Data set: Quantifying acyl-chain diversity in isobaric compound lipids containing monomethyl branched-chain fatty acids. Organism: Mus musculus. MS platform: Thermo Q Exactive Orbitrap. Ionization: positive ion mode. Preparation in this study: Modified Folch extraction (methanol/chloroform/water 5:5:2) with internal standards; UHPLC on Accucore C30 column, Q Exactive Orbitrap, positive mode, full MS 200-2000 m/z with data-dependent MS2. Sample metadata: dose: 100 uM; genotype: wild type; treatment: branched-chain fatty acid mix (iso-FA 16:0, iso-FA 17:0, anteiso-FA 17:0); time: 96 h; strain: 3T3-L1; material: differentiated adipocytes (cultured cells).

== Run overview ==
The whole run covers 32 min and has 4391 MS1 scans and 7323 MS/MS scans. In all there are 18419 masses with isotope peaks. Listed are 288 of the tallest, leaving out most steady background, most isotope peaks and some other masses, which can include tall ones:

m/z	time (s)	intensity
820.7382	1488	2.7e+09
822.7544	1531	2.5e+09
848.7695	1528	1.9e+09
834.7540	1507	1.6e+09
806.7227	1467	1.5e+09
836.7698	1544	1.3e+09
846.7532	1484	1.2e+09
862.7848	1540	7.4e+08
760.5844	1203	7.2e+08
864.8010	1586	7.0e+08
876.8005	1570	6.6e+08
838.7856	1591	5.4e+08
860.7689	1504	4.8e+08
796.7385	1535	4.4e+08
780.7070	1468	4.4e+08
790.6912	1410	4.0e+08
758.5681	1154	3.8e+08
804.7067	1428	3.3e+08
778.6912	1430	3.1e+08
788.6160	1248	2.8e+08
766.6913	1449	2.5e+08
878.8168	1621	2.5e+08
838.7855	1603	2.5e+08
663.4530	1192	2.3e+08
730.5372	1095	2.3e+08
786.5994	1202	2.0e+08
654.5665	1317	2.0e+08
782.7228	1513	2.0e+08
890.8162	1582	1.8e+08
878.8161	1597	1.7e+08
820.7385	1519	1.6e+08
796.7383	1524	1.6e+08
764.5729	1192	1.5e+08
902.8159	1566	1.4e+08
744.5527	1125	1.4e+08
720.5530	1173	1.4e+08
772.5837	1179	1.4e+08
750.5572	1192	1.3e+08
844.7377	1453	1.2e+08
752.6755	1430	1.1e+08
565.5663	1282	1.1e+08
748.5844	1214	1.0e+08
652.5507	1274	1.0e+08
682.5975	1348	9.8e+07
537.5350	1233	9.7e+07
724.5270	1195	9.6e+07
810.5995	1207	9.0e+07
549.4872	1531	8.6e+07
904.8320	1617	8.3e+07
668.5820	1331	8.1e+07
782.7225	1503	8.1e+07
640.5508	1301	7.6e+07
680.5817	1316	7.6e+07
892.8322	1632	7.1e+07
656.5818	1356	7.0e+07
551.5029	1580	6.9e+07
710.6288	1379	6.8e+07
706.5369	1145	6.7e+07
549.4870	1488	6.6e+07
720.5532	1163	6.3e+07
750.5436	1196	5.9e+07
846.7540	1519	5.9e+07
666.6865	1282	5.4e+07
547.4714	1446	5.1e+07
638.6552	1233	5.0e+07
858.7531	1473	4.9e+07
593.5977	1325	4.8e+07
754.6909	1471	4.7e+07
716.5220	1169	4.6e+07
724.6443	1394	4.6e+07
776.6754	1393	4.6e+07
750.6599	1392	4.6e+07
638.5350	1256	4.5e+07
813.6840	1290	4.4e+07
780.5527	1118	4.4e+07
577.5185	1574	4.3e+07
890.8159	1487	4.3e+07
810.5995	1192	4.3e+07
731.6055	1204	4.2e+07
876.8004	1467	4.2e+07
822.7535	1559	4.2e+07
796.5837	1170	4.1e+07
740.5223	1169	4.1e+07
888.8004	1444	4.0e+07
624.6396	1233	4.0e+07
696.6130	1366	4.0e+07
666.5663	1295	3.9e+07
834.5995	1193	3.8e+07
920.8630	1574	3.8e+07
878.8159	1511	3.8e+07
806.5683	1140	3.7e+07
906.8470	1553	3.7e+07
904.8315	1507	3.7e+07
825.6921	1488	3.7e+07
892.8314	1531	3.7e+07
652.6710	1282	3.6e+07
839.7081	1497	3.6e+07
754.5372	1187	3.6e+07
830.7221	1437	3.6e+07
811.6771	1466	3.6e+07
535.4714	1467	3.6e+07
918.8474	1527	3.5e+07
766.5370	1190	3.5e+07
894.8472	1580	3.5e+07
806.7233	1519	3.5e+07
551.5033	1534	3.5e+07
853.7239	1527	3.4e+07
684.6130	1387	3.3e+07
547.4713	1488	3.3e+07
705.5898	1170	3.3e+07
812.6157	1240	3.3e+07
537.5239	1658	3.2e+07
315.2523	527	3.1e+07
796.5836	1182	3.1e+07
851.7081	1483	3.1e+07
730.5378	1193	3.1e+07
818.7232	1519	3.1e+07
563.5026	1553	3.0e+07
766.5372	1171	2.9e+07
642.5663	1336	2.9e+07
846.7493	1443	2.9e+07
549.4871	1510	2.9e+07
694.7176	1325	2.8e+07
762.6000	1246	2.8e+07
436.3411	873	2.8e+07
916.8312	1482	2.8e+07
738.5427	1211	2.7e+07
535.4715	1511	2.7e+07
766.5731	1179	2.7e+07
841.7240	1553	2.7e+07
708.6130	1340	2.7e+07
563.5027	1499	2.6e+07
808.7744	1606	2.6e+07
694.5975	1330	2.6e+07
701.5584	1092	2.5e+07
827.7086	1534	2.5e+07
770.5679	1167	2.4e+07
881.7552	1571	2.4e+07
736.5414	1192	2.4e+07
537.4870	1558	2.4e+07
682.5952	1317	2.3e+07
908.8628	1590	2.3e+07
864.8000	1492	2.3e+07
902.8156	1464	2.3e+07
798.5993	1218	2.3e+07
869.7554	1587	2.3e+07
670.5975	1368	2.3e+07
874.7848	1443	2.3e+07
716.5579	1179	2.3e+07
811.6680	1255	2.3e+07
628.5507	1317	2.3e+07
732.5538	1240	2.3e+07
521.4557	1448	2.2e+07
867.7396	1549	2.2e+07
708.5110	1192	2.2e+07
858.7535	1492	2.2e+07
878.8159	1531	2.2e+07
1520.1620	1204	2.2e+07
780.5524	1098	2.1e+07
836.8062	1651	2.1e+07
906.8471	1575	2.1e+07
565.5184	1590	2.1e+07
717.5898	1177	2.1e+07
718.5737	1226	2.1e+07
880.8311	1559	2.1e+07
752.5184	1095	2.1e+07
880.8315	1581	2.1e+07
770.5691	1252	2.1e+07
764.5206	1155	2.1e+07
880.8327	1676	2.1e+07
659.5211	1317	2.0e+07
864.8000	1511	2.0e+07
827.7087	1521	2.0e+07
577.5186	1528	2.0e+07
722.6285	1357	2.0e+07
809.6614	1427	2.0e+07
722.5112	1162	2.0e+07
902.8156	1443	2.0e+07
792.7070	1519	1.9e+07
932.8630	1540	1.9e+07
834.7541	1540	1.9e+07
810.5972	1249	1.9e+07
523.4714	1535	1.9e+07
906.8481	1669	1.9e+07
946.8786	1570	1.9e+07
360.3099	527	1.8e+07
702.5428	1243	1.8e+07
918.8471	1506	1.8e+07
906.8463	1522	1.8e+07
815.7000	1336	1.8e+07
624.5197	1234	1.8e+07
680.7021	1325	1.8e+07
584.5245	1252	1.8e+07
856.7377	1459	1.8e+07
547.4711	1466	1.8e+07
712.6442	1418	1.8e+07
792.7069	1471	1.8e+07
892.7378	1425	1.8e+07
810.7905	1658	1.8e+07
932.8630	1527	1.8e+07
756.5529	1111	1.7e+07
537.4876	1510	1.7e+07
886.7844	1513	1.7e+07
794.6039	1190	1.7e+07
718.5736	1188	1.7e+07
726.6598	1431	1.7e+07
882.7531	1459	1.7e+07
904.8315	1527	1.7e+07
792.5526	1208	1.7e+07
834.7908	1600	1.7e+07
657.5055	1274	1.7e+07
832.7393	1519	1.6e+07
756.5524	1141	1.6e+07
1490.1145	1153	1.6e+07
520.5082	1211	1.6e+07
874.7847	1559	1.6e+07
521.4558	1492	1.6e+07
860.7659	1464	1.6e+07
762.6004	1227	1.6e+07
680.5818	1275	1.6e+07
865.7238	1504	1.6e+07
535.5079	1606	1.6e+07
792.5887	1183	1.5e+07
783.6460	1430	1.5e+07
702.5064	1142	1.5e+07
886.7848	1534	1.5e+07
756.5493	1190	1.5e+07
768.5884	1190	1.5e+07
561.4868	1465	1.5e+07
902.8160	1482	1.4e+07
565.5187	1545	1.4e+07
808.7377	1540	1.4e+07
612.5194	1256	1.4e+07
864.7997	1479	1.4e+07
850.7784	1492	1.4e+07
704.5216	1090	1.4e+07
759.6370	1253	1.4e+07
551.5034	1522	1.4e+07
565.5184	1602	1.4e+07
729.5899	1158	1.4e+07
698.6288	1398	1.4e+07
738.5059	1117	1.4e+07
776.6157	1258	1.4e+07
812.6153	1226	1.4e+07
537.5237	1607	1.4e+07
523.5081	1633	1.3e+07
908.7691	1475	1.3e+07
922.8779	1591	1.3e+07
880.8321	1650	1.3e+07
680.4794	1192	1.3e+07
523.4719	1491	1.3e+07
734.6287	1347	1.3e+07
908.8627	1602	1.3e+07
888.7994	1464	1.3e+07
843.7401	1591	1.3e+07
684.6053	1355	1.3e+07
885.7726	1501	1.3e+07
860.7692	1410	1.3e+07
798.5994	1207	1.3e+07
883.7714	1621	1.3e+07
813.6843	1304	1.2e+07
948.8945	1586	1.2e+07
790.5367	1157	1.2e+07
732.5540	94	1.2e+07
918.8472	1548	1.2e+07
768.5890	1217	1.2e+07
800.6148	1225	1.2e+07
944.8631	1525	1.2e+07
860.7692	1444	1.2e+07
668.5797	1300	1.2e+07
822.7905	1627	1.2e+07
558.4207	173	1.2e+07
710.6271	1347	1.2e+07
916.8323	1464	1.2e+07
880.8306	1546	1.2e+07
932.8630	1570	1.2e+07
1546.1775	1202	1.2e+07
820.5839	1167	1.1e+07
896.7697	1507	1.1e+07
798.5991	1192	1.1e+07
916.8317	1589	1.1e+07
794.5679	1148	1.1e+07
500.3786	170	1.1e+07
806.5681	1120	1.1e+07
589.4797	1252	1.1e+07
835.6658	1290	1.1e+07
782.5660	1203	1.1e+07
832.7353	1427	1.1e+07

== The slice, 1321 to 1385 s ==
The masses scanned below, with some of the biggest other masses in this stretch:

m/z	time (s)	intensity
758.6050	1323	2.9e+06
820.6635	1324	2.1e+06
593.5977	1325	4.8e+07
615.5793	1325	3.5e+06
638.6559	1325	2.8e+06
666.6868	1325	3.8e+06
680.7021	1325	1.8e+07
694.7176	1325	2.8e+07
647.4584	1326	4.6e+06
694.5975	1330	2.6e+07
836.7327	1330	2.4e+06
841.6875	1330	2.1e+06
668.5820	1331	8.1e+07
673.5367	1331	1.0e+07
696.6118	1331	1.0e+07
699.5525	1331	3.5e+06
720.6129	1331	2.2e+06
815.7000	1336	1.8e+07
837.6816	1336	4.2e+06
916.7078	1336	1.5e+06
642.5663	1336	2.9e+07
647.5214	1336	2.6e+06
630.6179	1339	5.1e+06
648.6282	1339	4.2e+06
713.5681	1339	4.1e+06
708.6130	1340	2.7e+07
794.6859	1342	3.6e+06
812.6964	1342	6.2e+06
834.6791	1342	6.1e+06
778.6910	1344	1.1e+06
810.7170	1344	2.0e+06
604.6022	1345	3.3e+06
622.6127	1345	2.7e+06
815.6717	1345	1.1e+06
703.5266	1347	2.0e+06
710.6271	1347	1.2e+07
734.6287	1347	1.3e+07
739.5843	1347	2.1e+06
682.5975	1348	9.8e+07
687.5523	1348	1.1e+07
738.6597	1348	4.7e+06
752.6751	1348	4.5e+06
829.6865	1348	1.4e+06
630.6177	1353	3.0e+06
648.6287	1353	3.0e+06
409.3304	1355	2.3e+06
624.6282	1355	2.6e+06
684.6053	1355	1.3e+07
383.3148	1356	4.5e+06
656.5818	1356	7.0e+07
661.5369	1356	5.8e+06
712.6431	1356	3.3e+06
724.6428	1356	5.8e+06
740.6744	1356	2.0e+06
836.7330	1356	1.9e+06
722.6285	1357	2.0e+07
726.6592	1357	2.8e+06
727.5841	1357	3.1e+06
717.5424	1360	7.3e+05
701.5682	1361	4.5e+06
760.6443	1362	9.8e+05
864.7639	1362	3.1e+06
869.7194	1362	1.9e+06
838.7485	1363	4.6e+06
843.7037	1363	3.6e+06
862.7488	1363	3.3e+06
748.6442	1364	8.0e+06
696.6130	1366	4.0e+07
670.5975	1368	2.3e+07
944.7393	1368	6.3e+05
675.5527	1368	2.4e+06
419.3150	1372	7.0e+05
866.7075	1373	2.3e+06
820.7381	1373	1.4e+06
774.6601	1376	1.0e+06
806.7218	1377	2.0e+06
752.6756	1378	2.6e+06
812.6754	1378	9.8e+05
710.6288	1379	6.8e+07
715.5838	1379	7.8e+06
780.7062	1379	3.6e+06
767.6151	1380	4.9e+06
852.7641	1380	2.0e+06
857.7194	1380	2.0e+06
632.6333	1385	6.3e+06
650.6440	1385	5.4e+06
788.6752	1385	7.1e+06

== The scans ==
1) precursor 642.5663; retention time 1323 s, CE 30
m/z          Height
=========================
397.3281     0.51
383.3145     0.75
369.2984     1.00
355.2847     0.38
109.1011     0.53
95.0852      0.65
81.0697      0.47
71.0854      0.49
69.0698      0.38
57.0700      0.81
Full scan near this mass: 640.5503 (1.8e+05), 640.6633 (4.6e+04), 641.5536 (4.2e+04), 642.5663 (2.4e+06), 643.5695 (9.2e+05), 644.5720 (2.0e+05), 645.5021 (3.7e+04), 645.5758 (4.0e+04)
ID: Likely formula C38H72O6 ([M+NH4]+, ion C38H76NO6+). Likely class: Glycerolipids.
Peak assignments: 57.0700: C4H9+; 69.0698: C5H9+; 71.0854: C5H11+; 81.0697: C6H9+; 95.0852: C7H11+; 109.1011: C8H13+; 355.2847: C21H39O4+; 369.2984: C22H41O4+; 383.3145: C23H43O4+

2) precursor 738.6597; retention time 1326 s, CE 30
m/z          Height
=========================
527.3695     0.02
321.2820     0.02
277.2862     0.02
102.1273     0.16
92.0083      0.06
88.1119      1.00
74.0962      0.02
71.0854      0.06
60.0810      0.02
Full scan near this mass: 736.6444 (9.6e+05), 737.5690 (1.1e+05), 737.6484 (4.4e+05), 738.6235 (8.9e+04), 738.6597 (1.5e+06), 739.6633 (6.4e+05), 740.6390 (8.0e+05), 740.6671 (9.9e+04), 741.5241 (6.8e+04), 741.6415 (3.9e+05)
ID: Precursor ion composition C45H88NO6+; no structure assigned.
Peak assignments: 71.0854: C5H11+

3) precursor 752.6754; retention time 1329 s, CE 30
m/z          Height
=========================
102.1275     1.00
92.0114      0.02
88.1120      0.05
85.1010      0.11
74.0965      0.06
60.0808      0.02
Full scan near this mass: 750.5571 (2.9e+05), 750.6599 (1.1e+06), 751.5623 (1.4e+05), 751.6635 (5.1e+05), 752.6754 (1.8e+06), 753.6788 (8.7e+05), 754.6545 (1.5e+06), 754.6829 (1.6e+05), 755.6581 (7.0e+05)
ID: Level 4: C46H90NO6+.
Peak assignments: 85.1010: C6H13+

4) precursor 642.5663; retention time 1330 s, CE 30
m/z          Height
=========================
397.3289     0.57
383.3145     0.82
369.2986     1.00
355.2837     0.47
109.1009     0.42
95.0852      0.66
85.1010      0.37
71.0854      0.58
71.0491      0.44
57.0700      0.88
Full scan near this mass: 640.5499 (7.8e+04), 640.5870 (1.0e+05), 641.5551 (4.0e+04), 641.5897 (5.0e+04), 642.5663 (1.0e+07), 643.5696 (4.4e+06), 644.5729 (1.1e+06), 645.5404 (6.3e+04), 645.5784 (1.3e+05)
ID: triacylglycerol; TG 35:0; C38H72O6; [M+NH4]+.
Peak assignments: 57.0700: C4H9+; 71.0491: C4H7O+; 71.0854: C5H11+; 85.1010: C6H13+; 95.0852: C7H11+; 109.1009: C8H13+; 355.2837: C21H39O4+; 369.2986: C22H41O4+; 383.3145: C23H43O4+; 397.3289: C24H45O4+

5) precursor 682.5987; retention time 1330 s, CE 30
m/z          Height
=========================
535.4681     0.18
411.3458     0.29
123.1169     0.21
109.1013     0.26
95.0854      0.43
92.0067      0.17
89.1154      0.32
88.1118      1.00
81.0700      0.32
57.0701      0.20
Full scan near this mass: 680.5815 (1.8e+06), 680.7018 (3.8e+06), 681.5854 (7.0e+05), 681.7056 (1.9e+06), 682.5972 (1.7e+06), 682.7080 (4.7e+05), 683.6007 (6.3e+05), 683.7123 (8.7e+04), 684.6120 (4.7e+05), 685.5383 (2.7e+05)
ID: Composition C41H80NO6+; not identified further. This scan alone may not settle the call.
Peak assignments: 57.0701: C4H9+; 81.0700: C6H9+; 95.0854: C7H11+; 109.1013: C8H13+; 123.1169: C9H15+; 411.3458: C25H47O4+

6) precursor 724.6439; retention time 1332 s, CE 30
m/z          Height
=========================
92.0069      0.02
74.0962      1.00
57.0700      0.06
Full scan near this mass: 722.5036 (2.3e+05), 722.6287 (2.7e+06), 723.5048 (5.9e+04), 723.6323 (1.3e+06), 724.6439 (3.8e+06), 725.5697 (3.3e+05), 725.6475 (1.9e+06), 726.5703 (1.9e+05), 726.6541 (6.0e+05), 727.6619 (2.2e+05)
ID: The ion is best explained as C44H86NO6+.
Peak assignments: 57.0700: C4H9+

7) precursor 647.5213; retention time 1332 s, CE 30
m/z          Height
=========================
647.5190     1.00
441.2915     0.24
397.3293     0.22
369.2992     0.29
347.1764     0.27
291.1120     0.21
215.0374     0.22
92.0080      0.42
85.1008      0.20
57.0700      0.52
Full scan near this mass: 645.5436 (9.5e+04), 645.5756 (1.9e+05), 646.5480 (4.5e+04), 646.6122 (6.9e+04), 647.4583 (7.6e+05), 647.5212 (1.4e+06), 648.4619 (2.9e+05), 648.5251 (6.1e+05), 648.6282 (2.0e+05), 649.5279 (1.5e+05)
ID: Elutes with scan 4, and together they fit one molecule, C38H72O6, as [M+NH4]+ there and [M+Na]+ here. So this ion is probably C38H72NaO6+.

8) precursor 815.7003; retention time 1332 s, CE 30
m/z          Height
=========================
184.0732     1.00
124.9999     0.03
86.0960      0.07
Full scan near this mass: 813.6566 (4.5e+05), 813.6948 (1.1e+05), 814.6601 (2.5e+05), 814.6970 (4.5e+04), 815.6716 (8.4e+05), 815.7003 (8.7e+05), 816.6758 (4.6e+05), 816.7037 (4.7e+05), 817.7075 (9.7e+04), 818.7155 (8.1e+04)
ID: sphingomyelin; SM 42:1;O2; C47H95N2O6P; [M+H]+.
Peak assignments: 86.0960: C5H12N+; 184.0732: C5H15NO4P+

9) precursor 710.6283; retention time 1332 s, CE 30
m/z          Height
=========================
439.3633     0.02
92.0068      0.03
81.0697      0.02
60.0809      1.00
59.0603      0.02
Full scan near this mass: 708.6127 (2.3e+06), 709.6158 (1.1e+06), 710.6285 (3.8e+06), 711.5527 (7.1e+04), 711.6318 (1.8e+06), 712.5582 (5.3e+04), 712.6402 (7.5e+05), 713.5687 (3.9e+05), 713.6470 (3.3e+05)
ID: Ion formula probably C43H84NO6+.

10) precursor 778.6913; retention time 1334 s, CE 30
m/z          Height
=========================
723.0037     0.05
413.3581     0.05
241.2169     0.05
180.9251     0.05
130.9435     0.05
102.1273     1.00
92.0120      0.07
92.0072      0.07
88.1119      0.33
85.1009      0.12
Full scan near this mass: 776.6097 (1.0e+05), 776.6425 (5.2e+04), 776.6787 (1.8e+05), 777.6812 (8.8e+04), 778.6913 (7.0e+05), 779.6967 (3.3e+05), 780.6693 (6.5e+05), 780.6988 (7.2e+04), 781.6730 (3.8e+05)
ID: Ion formula probably C48H92NO6+. This scan alone may not settle the call.
Peak assignments: 85.1009: C6H13+; 88.1119: C5H14N+; 102.1273: C6H16N+

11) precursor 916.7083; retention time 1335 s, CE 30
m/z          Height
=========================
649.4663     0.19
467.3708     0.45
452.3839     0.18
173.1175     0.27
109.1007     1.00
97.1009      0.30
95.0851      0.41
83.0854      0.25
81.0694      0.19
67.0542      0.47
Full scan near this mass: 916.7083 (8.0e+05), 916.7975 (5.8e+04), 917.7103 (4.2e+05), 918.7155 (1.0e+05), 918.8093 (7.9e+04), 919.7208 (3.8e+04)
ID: By mass alone: 109.1007 C8H13+, 97.1009 C7H13+, 95.0851 C7H11+, 83.0854 C6H11+, 81.0694 C6H9+, 67.0542 C5H7+.

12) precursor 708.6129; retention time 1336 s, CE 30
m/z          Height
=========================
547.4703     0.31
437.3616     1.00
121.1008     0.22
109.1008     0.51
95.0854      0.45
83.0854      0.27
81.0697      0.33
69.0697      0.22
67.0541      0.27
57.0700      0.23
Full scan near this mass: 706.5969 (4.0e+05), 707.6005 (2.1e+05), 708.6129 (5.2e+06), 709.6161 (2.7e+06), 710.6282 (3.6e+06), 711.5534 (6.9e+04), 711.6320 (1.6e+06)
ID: [M+NH4]+ of TG 40:2, C43H78O6 (rule-based lipid annotation).
Peak assignments: 57.0700: C4H9+; 67.0541: C5H7+; 69.0697: C5H9+; 81.0697: C6H9+; 83.0854: C6H11+; 95.0854: C7H11+; 109.1008: C8H13+; 121.1008: C9H13+; 437.3616: C27H49O4+; 547.4703: C35H63O4+

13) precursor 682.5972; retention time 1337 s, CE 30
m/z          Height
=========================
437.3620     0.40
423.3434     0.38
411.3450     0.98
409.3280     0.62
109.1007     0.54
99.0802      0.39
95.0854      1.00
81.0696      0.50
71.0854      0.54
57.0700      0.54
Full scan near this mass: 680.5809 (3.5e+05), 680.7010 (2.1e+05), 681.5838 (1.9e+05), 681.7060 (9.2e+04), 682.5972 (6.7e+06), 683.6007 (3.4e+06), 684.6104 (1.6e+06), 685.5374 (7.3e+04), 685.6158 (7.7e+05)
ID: [M+NH4]+ of TG 38:1, C41H76O6 (rule-based lipid annotation).
Peak assignments: 57.0700: C4H9+; 71.0854: C5H11+; 81.0696: C6H9+; 95.0854: C7H11+; 99.0802: C6H11O+; 109.1007: C8H13+; 411.3450: C25H47O4+; 437.3620: C27H49O4+

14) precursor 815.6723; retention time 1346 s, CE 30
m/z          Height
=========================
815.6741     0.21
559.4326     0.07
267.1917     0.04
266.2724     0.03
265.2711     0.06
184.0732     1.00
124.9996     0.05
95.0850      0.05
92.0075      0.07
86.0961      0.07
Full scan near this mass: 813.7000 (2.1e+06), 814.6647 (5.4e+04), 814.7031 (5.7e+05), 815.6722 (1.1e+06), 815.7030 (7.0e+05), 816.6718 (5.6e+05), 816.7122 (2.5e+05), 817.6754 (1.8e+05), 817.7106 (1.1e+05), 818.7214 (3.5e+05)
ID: By mass alone: 95.0850 C7H11+, 86.0961 C5H12N+.

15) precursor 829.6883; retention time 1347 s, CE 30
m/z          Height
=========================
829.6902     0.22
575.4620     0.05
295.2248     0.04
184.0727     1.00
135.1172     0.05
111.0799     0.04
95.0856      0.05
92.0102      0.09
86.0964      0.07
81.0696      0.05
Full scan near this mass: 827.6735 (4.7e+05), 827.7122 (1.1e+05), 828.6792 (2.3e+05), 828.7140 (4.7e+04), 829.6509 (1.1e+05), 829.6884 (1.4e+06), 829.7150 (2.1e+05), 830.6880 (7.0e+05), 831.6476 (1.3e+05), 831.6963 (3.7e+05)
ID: By mass alone: 86.0964 C5H12N+, 81.0696 C6H9+.

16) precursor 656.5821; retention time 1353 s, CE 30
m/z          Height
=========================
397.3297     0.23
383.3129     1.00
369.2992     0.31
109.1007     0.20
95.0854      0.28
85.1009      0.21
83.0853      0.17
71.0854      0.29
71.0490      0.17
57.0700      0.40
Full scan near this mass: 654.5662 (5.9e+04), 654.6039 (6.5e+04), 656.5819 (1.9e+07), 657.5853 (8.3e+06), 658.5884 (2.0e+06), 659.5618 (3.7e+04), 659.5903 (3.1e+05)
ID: Level 3: TG 36:0 | C39H74O6 | [M+NH4]+.
Peak assignments: 57.0700: C4H9+; 71.0490: C4H7O+; 71.0854: C5H11+; 83.0853: C6H11+; 85.1009: C6H13+; 95.0854: C7H11+; 109.1007: C8H13+; 369.2992: C22H41O4+; 397.3297: C24H45O4+

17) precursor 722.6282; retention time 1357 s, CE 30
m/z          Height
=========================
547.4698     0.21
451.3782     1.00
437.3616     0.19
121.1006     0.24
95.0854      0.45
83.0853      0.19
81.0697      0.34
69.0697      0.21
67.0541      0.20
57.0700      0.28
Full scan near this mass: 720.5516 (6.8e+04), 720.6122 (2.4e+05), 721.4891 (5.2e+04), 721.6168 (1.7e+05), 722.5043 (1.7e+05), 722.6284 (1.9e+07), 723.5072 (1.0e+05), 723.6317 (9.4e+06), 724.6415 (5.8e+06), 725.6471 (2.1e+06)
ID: triacylglycerol; TG 41:2; C44H80O6; [M+NH4]+.
Peak assignments: 57.0700: C4H9+; 67.0541: C5H7+; 69.0697: C5H9+; 81.0697: C6H9+; 83.0853: C6H11+; 95.0854: C7H11+; 121.1006: C9H13+; 437.3616: C27H49O4+; 451.3782: C28H51O4+; 547.4698: C35H63O4+

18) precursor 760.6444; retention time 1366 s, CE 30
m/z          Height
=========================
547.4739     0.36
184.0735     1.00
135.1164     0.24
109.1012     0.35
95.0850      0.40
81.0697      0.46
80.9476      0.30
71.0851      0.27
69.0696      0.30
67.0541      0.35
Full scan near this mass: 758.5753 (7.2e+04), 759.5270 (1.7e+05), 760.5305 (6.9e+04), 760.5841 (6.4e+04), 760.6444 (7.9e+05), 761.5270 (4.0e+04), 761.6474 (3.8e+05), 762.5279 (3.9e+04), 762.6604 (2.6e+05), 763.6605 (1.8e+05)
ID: By mass alone: 135.1164 C10H15+, 109.1012 C8H13+, 95.0850 C7H11+, 81.0697 C6H9+, 71.0851 C5H11+, 69.0696 C5H9+, 67.0541 C5H7+.

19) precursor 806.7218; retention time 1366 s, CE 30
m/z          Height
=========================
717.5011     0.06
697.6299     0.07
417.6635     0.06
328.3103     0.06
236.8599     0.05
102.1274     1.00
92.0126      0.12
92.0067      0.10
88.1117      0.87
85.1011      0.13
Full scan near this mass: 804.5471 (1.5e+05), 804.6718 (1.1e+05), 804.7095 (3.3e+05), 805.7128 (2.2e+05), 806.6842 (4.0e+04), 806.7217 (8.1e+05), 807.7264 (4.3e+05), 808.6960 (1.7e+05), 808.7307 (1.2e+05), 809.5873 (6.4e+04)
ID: Ion formula probably C50H96NO6+.
Peak assignments: 85.1011: C6H13+; 697.6299: C43H85O6+

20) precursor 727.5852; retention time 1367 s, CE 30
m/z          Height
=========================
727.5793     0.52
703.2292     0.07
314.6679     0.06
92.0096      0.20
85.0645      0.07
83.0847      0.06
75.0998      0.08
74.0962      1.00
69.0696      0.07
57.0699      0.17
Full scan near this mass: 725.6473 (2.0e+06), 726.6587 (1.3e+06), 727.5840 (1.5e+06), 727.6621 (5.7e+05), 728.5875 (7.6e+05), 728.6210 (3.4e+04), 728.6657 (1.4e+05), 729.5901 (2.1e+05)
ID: Comes out with scan 17, and the two masses fit one molecule, C44H80O6, as [M+NH4]+ there and [M+Na]+ here. The ion is then C44H80NaO6+.

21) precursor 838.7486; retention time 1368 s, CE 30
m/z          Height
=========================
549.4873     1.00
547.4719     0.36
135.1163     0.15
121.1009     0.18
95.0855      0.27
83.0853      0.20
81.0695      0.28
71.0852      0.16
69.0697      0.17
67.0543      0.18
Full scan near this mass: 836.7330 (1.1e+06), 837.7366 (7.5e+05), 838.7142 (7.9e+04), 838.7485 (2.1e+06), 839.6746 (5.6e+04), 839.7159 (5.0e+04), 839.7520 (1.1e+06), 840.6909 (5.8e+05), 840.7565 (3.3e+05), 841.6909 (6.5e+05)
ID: Ion formula probably C51H100NO7+.
Peak assignments: 67.0543: C5H7+; 69.0697: C5H9+; 71.0852: C5H11+; 81.0695: C6H9+; 83.0853: C6H11+; 95.0855: C7H11+; 121.1009: C9H13+; 135.1163: C10H15+; 549.4873: C35H65O4+

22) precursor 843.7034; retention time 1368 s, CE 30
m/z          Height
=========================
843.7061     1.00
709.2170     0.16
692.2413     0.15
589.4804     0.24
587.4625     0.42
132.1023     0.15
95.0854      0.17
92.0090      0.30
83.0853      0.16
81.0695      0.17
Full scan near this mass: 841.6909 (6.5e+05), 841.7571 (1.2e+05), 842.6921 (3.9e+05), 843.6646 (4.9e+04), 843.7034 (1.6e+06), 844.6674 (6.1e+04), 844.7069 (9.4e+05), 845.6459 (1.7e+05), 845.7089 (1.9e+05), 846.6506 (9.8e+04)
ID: Ion formula probably C51H96NaO7+.
Peak assignments: 81.0695: C6H9+; 83.0853: C6H11+; 95.0854: C7H11+; 587.4625: C35H64NaO5+; 843.7061: C51H96NaO7+ precursor

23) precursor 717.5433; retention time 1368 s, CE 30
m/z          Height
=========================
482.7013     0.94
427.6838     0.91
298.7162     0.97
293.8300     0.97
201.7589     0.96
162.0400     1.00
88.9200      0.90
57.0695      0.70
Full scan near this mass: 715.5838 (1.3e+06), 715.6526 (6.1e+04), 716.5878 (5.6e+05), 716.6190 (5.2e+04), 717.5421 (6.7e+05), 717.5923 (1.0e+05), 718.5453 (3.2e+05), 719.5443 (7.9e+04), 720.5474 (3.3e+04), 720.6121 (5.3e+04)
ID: Composition C42H78KO6+; not identified further. This ion alone may not settle the call. Some main peaks are unassigned, so the spectrum may be mixed.

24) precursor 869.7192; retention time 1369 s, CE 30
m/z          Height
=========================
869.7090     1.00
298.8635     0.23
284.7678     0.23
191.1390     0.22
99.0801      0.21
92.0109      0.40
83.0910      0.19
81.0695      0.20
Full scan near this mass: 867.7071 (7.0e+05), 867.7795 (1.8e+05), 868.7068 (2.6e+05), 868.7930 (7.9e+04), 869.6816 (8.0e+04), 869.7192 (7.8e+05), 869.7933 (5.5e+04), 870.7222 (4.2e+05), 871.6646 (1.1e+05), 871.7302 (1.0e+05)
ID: Composition C53H98NaO7+; not identified further. This ion alone may not settle the call.

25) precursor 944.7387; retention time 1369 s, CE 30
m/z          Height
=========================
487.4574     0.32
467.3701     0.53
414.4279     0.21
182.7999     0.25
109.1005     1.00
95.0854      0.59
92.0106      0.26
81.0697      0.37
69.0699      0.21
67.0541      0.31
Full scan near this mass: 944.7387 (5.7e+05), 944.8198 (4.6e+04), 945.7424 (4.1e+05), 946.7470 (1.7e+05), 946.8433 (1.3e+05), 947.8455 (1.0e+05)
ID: By mass alone: 109.1005 C8H13+, 95.0854 C7H11+, 81.0697 C6H9+, 69.0699 C5H9+, 67.0541 C5H7+.

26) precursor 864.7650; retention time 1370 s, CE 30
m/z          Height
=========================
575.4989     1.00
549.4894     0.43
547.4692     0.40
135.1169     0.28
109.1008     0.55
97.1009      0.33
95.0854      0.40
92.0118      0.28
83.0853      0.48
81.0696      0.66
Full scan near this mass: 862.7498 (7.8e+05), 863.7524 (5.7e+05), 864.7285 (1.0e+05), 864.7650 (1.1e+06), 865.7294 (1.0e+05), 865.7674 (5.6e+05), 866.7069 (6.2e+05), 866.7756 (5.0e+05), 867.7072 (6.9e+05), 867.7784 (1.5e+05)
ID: Composition C53H102NO7+; not identified further. Likely class: Glycerolipids.
Peak assignments: 81.0696: C6H9+; 83.0853: C6H11+; 95.0854: C7H11+; 97.1009: C7H13+; 109.1008: C8H13+; 135.1169: C10H15+; 547.4692: C35H63O4+

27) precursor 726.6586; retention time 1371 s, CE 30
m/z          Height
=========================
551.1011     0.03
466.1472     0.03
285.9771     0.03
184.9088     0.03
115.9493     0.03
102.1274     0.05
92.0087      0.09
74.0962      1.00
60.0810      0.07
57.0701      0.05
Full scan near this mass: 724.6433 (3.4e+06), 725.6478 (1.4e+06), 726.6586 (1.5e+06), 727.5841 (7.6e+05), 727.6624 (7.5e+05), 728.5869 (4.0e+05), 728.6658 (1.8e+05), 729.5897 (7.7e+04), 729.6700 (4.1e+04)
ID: Ion formula probably C44H88NO6+. This scan alone may not settle the call.
Peak assignments: 57.0701: C4H9+; 60.0810: C3H10N+; 74.0962: C4H12N+; 102.1274: C6H16N+

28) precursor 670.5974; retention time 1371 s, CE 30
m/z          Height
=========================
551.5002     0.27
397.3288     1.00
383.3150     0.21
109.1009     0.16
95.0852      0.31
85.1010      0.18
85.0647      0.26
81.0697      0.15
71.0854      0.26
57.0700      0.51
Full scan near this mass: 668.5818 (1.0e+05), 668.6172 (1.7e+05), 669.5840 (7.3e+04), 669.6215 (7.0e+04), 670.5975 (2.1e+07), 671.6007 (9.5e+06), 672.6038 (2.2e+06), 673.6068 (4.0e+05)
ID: Lipid: TG 37:0 (C40H76O6, [M+NH4]+).
Peak assignments: 57.0700: C4H9+; 71.0854: C5H11+; 81.0697: C6H9+; 85.0647: C5H9O+; 85.1010: C6H13+; 95.0852: C7H11+; 109.1009: C8H13+; 383.3150: C23H43O4+; 397.3288: C24H45O4+; 551.5002: C35H67O4+

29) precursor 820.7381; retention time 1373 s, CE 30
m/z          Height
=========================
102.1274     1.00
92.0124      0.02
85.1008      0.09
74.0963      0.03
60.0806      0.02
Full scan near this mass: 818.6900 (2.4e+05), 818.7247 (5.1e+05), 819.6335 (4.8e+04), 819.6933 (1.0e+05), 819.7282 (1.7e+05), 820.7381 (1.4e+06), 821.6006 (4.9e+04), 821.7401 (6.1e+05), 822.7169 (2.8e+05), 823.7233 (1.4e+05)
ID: Ion formula probably C51H98NO6+.
Peak assignments: 85.1008: C6H13+

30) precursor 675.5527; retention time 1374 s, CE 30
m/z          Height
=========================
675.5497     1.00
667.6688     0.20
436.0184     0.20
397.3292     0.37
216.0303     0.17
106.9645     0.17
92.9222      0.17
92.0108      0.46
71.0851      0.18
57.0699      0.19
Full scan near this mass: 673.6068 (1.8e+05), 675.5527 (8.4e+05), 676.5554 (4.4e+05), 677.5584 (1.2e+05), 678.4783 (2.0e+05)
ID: Appears at about the same time as scan 28, and the two masses fit one molecule, C40H76O6, as [M+NH4]+ there and [M+Na]+ here. That would make the ion C40H76NaO6+.
Peak assignments: 57.0699: C4H9+; 71.0851: C5H11+; 675.5497: C40H76NaO6+ precursor

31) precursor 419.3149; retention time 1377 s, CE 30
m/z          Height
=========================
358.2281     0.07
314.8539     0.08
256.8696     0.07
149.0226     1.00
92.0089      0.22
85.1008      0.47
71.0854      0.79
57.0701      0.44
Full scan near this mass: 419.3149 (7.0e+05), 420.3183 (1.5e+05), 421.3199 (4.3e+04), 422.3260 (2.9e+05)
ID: Likely formula C26H42O4 ([M+H]+, ion C26H43O4+). Likely class: Benzene and substituted derivatives.
Peak assignments: 57.0701: C4H9+; 71.0854: C5H11+; 85.1008: C6H13+; 149.0226: C8H5O3+

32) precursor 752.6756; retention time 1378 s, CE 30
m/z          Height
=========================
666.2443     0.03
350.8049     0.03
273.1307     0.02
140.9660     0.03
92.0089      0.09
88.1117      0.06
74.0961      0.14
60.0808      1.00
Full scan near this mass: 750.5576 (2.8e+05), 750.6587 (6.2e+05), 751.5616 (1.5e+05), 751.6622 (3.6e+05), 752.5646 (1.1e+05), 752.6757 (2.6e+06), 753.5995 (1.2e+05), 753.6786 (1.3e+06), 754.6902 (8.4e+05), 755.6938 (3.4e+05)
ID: Ion formula probably C46H90NO6+.
Peak assignments: 60.0808: C3H10N+; 74.0961: C4H12N+; 88.1117: C5H14N+

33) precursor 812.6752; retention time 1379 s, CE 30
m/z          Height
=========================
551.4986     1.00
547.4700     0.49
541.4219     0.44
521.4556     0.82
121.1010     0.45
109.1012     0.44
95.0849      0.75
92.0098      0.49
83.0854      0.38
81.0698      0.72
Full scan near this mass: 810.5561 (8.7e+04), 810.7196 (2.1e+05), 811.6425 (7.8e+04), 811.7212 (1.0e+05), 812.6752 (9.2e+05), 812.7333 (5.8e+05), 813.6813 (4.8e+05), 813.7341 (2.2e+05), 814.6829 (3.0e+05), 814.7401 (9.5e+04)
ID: Composition C51H90NO6+; not identified further. Likely class: Glycerolipids.
Peak assignments: 81.0698: C6H9+; 83.0854: C6H11+; 95.0849: C7H11+; 109.1012: C8H13+; 121.1010: C9H13+; 521.4556: C33H61O4+; 541.4219: C35H57O4+; 547.4700: C35H63O4+

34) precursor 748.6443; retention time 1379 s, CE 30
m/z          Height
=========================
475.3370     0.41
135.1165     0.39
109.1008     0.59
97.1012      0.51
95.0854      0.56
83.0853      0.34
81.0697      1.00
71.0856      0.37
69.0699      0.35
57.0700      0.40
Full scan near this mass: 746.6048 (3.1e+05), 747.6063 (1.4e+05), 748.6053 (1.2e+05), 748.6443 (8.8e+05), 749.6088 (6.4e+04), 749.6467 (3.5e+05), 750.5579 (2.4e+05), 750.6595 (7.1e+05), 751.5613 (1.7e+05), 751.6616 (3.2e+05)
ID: Ion formula probably C46H86NO6+.
Peak assignments: 57.0700: C4H9+; 69.0699: C5H9+; 71.0856: C5H11+; 81.0697: C6H9+; 83.0853: C6H11+; 95.0854: C7H11+; 97.1012: C7H13+; 109.1008: C8H13+; 135.1165: C10H15+

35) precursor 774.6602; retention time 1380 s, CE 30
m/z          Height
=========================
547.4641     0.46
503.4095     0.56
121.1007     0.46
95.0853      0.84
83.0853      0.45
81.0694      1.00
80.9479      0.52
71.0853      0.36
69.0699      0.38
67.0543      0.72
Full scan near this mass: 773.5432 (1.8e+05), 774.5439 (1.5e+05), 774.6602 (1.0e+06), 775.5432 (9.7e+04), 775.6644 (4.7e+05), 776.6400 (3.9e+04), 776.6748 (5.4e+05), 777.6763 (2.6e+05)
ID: Ion formula probably C48H88NO6+.
Peak assignments: 67.0543: C5H7+; 69.0699: C5H9+; 71.0853: C5H11+; 81.0694: C6H9+; 83.0853: C6H11+; 95.0853: C7H11+; 121.1007: C9H13+; 503.4095: C32H55O4+

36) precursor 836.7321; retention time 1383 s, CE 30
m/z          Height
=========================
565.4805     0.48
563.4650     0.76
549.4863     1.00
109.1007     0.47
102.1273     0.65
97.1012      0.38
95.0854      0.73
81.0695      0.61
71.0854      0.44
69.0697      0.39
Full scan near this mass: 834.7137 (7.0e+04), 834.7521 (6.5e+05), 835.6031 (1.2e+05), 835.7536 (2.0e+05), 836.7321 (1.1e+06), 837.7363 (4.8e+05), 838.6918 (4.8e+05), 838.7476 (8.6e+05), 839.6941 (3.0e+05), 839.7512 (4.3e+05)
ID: Ion formula probably C51H98NO7+. Likely class: Glycerolipids.
Peak assignments: 69.0697: C5H9+; 71.0854: C5H11+; 81.0695: C6H9+; 95.0854: C7H11+; 97.1012: C7H13+; 109.1007: C8H13+; 549.4863: C35H65O4+; 563.4650: C35H63O5+; 565.4805: C35H65O5+

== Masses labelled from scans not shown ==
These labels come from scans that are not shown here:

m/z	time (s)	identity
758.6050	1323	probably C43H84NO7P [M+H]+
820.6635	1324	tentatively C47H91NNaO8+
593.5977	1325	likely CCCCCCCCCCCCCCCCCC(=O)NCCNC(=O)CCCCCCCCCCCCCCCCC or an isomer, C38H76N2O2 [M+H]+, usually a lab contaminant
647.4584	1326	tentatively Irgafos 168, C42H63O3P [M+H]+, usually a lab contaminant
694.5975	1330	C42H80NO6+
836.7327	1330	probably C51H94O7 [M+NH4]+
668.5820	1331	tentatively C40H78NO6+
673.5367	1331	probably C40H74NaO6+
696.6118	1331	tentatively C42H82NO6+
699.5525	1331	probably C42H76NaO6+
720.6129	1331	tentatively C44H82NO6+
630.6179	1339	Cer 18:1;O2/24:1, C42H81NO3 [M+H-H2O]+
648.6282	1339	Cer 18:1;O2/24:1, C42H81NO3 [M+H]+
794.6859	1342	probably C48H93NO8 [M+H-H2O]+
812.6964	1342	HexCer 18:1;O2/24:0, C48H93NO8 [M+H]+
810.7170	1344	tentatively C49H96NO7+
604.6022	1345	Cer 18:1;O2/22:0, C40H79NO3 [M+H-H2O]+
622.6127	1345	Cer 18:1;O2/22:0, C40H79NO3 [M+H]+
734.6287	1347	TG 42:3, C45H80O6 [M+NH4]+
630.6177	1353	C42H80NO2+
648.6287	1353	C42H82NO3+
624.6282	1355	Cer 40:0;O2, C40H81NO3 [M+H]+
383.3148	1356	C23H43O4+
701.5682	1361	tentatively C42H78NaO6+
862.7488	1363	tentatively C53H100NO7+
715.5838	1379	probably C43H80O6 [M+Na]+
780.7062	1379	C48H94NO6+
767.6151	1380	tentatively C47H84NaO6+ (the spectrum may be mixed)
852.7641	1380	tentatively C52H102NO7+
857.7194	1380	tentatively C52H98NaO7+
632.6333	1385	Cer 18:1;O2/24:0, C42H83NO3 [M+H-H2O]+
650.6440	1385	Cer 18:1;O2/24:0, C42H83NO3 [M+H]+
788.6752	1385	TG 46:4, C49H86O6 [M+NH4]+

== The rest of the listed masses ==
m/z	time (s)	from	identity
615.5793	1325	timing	probably [M+Na]+ of the molecule that gives 593.5977 (C38H76N2O2), usually a lab contaminant
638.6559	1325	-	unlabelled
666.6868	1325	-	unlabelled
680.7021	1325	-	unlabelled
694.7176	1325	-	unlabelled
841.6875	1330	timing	probably [M+Na]+ of the molecule that gives 836.7327 (C51H94O7)
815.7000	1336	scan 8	SM 42:1;O2, C47H95N2O6P [M+H]+
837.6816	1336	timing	probably [M+Na]+ of the molecule that gives 815.7000 (SM 42:1;O2)
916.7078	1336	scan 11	unlabelled
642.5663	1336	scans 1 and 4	TG 35:0, C38H72O6 [M+NH4]+
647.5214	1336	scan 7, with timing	probably [M+Na]+ of the molecule that gives 642.5663 (TG 35:0)
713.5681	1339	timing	probably [M+Na]+ of the molecule that gives 708.6130 (TG 40:2)
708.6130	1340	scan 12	TG 40:2, C43H78O6 [M+NH4]+
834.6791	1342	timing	probably [M+Na]+ of the molecule that gives 812.6964 (HexCer 18:1;O2/24:0)
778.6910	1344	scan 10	tentatively C48H92NO6+
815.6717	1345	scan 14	unlabelled
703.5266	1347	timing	probably [M+K]+ of the molecule that gives 682.5975 (TG 38:1)
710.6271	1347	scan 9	tentatively C43H84NO6+
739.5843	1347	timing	probably [M+Na]+ of the molecule that gives 734.6287 (TG 42:3)
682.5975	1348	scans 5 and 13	TG 38:1, C41H76O6 [M+NH4]+
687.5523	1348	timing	probably [M+Na]+ of the molecule that gives 682.5975 (TG 38:1)
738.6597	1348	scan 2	C45H88NO6+
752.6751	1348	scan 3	C46H90NO6+
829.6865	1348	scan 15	unlabelled
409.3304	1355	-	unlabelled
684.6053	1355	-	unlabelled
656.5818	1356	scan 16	TG 36:0, C39H74O6 [M+NH4]+
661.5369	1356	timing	probably [M+Na]+ of the molecule that gives 656.5818 (TG 36:0)
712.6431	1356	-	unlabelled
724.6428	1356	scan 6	C44H86NO6+
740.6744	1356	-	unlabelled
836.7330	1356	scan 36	tentatively C51H98NO7+
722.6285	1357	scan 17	TG 41:2, C44H80O6 [M+NH4]+
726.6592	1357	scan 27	tentatively C44H88NO6+
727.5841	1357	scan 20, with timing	probably [M+Na]+ of the molecule that gives 722.6285 (TG 41:2)
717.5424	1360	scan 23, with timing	probably [M+K]+ of the molecule that gives 701.5682 (tentatively C42H78O6)
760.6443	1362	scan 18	unlabelled
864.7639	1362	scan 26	C53H102NO7+
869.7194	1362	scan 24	probably C53H98NaO7+
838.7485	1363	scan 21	tentatively C51H100NO7+
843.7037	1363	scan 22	tentatively C51H96NaO7+
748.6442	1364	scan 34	tentatively C46H86NO6+
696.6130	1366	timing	probably [M+NH4]+ of the molecule that gives 701.5682 (tentatively C42H78O6)
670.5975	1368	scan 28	TG 37:0, C40H76O6 [M+NH4]+
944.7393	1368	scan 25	unlabelled
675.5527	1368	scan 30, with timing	probably [M+Na]+ of the molecule that gives 670.5975 (TG 37:0)
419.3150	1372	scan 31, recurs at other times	probably C26H42O4 [M+H]+ (perhaps background, or a peak's tail)
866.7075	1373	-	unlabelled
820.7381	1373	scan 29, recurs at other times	tentatively C51H98NO6+ (perhaps background, or a peak's tail)
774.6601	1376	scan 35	tentatively C48H88NO6+
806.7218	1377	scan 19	tentatively C50H96NO6+
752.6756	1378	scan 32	tentatively C46H90NO6+
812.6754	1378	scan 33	C51H90NO6+
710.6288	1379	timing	probably [M+NH4]+ of the molecule that gives 715.5838 (C43H80O6)

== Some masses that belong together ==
- At 1325 s, 2 masses probably come from one molecule, likely CCCCCCCCCCCCCCCCCC(=O)NCCNC(=O)CCCCCCCCCCCCCCCCC or an isomer (C38H76N2O2), usually a lab contaminant: 593.5977 [M+H]+ and 615.5793 [M+Na]+.
- At 1330 s, 2 masses probably come from one molecule, C51H94O7: 836.7327 [M+NH4]+ and 841.6875 [M+Na]+.
- At 1336 s, 2 masses probably come from one molecule, SM 42:1;O2 (C47H95N2O6P): 815.7000 [M+H]+ and 837.6816 [M+Na]+.
- At 1336 s, 2 masses probably come from one molecule, TG 35:0 (C38H72O6): 642.5663 [M+NH4]+ and 647.5214 [M+Na]+.
- At 1340 s, 2 masses probably come from one molecule, TG 40:2 (C43H78O6): 708.6130 [M+NH4]+ and 713.5681 [M+Na]+.
- At 1342 s, 2 masses probably come from one molecule, HexCer 18:1;O2/24:0 (C48H93NO8): 812.6964 [M+H]+ and 834.6791 [M+Na]+.
- At 1347 s, 2 masses probably come from one molecule, TG 42:3 (C45H80O6): 734.6287 [M+NH4]+ and 739.5843 [M+Na]+.
- At 1348 s, 3 masses probably come from one molecule, TG 38:1 (C41H76O6): 682.5975 [M+NH4]+, 687.5523 [M+Na]+ and 703.5266 [M+K]+.
- At 1356 s, 2 masses probably come from one molecule, TG 36:0 (C39H74O6): 656.5818 [M+NH4]+ and 661.5369 [M+Na]+.
- At 1357 s, 2 masses probably come from one molecule, TG 41:2 (C44H80O6): 722.6285 [M+NH4]+ and 727.5841 [M+Na]+.
- At 1361 s, 3 masses probably come from one molecule, C42H78O6: 701.5682 [M+Na]+, 696.6130 [M+NH4]+ and 717.5424 [M+K]+.
- At 1368 s, 2 masses probably come from one molecule, TG 37:0 (C40H76O6): 670.5975 [M+NH4]+ and 675.5527 [M+Na]+.
- At 1379 s, 2 masses probably come from one molecule, C43H80O6: 715.5838 [M+Na]+ and 710.6288 [M+NH4]+.